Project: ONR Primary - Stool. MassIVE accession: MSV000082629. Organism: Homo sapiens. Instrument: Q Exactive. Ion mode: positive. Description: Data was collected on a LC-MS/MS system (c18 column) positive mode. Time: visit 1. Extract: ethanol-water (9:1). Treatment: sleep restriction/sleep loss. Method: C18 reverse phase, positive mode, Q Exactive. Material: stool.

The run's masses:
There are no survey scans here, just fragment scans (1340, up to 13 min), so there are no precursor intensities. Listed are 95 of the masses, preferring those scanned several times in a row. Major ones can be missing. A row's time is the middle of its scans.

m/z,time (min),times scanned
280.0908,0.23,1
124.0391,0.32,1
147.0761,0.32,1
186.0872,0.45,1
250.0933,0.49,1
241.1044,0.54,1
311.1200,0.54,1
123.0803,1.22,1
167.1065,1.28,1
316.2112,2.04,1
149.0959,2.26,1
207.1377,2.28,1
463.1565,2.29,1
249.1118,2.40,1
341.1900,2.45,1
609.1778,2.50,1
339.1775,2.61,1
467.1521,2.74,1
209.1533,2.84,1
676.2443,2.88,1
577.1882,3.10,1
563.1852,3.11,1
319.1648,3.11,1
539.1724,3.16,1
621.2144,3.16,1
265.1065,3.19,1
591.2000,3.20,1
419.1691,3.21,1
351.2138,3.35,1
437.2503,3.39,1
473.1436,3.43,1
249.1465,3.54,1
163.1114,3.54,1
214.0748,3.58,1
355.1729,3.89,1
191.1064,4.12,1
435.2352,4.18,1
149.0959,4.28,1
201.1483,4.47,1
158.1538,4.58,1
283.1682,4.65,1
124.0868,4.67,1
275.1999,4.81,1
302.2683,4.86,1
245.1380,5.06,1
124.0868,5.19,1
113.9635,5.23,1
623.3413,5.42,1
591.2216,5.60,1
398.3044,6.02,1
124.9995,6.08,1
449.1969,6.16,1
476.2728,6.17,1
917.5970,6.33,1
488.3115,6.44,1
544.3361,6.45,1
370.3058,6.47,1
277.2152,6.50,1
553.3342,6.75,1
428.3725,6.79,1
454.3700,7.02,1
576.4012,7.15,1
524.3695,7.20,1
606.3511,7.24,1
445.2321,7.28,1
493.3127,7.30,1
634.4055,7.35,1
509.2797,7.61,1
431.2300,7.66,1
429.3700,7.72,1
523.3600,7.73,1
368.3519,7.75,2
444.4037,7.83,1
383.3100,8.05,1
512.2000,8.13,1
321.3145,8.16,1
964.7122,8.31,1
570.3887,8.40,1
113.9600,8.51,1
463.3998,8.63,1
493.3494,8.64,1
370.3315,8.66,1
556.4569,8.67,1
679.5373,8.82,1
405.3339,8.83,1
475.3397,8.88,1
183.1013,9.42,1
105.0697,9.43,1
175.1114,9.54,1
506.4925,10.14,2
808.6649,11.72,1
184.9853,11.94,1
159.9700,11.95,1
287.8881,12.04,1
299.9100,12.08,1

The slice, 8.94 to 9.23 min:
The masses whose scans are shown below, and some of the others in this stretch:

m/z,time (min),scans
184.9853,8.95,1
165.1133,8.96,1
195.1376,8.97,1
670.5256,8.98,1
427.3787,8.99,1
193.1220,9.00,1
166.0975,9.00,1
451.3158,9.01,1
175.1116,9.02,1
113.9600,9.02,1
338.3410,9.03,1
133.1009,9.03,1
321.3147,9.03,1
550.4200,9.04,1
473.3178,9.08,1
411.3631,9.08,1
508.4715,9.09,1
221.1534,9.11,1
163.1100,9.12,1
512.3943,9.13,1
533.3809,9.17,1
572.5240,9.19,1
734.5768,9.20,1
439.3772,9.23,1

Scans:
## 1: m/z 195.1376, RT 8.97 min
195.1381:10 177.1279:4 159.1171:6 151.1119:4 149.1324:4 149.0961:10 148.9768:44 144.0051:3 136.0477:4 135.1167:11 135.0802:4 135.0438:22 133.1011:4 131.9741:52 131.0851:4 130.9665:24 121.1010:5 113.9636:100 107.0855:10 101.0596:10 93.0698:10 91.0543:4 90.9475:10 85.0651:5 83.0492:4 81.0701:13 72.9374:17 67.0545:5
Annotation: Assigned ions: 135.1167 C10H15+, 81.0701 C6H9+. C12H19O2+; most likely C12H18O2 as [M+H]+. No structure assigned. Much of the strong signal is not assigned to this ion.

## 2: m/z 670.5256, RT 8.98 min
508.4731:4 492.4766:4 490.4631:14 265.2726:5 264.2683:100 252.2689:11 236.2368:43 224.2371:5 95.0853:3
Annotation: Fragments are those of a hexosylceramide. Mass fits HexCer 32:2;O2, C38H71NO8, as [M+H]+.

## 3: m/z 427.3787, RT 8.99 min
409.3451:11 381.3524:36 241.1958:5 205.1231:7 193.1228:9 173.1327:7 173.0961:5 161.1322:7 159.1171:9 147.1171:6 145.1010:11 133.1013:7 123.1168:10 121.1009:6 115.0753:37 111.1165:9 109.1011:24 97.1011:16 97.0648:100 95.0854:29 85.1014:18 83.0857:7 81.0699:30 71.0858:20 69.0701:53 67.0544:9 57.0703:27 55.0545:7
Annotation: Tentative composition C26H51O4+.

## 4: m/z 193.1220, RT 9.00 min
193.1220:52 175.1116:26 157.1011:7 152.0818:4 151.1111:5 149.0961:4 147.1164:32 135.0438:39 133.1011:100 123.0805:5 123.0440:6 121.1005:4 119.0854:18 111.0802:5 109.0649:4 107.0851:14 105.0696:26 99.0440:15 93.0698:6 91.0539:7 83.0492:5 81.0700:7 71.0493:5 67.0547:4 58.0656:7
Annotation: Composition C12H17O2+; not identified further.

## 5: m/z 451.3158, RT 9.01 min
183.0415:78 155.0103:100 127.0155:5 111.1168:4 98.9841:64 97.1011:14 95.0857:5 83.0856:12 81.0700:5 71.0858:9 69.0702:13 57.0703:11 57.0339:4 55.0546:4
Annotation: Probably LPA O-20:1, C23H47O6P, as [M+H]+.

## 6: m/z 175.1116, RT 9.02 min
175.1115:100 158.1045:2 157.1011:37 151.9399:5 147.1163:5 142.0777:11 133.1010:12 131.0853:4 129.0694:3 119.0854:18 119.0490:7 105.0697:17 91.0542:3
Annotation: Composition C12H15O+; not identified further.

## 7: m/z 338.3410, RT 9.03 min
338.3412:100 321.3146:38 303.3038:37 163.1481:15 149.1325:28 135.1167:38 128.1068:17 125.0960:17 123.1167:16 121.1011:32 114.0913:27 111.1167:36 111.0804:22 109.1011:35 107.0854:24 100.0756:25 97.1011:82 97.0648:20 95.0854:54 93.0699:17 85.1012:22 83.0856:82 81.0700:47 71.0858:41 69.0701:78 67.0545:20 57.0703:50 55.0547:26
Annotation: Assigned product ions: 97.1011 C7H13+, 83.0856 C6H11+, 69.0701 C5H9+. C22H44NO+; most likely C22H43NO as [M+H]+. No structure assigned. Likely class: Fatty Acyls.

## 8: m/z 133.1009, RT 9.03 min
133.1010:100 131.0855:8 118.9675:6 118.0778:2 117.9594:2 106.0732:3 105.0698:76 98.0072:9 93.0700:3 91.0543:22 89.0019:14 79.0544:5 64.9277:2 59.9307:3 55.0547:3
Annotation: Composition C10H13+; not identified further.

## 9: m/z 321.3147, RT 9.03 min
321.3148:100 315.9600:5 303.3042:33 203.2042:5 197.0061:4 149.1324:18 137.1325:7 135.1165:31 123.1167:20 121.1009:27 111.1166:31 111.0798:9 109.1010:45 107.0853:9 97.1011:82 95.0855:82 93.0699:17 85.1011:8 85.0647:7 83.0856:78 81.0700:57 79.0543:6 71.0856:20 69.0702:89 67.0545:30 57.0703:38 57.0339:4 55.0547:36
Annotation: Comes out with scan 7, and together they fit one molecule, C22H43NO, as [M+H]+ there and [M+H-NH3]+ here. That would make the ion C22H41O+.

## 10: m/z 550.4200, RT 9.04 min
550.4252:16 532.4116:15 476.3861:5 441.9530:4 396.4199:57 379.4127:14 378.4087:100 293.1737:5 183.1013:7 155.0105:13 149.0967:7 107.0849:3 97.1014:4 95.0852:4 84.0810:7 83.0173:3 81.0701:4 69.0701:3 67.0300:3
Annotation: Assigned ions: 532.4116 C29H59NO5P+, 396.4199 C26H54NO+, 378.4087 C26H52N+, 155.0105 C3H8O5P+. C29H61NO6P+; most likely C29H60NO6P as [M+H]+. No structure assigned. Likely class: Glycerophospholipids.

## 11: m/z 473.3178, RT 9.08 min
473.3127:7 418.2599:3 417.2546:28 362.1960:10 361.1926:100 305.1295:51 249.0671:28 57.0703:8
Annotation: Fragments: 361.1926 C21H30O3P+, 305.1295 C17H22O3P+, 249.0671 C13H14O3P+. C29H46O3P+; most likely C29H45O3P as [M+H]+. No structure assigned. Likely class: Benzene and substituted derivatives.
Structure candidates for C29H45O3P [M+H]+, most likely first:
- CC(C)(C)c1ccc(OP(C)(=O)Oc2ccc(C(C)(C)C)cc2C(C)(C)C)c(C(C)(C)C)c1, p=0.25
- bis(2,4-ditert-butylphenyl) methyl phosphite, COP(Oc1ccc(C(C)(C)C)cc1C(C)(C)C)Oc1ccc(C(C)(C)C)cc1C(C)(C)C, p=0.14
- Cc1cc(C(C)(C)C)c(OP(O)Oc2ccc(C(C)(C)C)cc2C(C)(C)C)c(C(C)(C)C)c1, p=0.11
- not listed, p=0.50

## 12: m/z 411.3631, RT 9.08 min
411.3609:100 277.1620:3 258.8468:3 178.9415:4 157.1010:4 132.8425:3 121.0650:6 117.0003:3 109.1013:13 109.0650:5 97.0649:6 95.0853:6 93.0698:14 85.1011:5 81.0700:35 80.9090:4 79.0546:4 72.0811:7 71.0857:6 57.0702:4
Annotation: Small ions: 109.1013 C8H13+, 93.0698 C7H9+, 81.0700 C6H9+, 72.0811 C4H10N+, 71.0857 C5H11+.

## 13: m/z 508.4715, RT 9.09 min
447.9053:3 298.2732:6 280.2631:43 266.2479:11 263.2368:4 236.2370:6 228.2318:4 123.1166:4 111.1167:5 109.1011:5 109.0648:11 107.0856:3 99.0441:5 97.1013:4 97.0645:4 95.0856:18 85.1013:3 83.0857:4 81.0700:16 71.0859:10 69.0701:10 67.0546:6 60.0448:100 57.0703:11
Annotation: Composition C32H62NO3+; not identified further.

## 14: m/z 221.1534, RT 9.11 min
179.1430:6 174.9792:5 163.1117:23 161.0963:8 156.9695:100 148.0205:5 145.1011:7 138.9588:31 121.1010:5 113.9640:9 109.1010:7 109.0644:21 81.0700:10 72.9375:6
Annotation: Reads as inorganic or metal-containing ion.

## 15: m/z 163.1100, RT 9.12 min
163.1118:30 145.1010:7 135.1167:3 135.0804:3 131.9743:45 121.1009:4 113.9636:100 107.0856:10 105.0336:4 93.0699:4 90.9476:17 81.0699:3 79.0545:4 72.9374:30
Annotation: Small ions: 145.1010 C11H13+, 107.0856 C8H11+.

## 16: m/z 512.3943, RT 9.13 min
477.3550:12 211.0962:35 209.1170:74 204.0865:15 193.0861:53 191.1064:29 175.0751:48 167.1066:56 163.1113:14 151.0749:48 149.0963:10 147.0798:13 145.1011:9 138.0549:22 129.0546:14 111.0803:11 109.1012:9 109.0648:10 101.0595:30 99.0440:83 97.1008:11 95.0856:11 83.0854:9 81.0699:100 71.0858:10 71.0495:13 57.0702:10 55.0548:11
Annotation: Tentative composition C29H54NO6+.

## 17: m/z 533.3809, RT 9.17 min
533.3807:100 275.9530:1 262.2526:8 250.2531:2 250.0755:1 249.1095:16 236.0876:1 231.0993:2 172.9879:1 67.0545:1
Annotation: C30H54NaO6+; most likely C30H54O6 as [M+Na]+. No structure assigned. Another ion of the same compound would help confirm this.

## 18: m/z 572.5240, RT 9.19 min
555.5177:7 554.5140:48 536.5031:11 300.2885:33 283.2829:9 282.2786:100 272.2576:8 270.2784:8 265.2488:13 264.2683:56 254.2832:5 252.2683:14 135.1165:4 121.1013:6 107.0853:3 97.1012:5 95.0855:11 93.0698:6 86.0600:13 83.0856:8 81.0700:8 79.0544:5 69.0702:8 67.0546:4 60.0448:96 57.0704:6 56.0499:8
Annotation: Peaks explained: 554.5140 C34H68NO4+, 282.2786 C18H36NO+, 264.2683 C18H34N+, 60.0448 C2H6NO+. Composition C34H70NO5+; not identified further. Likely class: Sphingolipids.

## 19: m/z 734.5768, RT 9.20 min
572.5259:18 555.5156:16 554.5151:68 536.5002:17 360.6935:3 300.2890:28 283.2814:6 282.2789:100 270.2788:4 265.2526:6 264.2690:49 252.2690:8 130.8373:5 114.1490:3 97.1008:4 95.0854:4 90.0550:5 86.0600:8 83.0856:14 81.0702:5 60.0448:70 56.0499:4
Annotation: C40H80NO10+; most likely C40H79NO10 as [M+H]+. No structure assigned.

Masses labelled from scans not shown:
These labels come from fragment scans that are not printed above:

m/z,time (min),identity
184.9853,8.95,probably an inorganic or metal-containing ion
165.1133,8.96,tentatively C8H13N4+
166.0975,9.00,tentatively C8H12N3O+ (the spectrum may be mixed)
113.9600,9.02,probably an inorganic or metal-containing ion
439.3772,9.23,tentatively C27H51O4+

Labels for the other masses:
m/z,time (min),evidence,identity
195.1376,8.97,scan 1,probably C12H18O2 [M+H]+ (the spectrum may be mixed)
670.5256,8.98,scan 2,"HexCer 32:2;O2, C38H71NO8 [M+H]+"
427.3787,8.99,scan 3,tentatively C26H51O4+
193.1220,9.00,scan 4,C12H17O2+
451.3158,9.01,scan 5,"likely LPA O-20:1, C23H47O6P [M+H]+"
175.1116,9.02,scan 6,C12H15O+
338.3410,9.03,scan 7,probably C22H43NO [M+H]+
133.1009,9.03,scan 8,C10H13+
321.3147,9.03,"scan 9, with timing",probably [M+H-NH3]+ of the molecule that gives 338.3410 (C22H43NO)
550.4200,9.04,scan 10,probably C29H60NO6P [M+H]+
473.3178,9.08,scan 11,probably C29H45O3P [M+H]+
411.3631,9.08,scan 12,unknown
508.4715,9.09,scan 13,C32H62NO3+
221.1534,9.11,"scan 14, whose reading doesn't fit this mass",unknown
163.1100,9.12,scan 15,unknown
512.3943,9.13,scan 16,tentatively C29H54NO6+
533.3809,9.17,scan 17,probably C30H54O6 [M+Na]+
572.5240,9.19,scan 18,C34H70NO5+
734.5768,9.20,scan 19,probably C40H79NO10 [M+H]+

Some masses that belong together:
- At 9.03 min, 2 masses probably come from one molecule, C22H43NO: 338.3410 [M+H]+ and 321.3147 [M+H-NH3]+.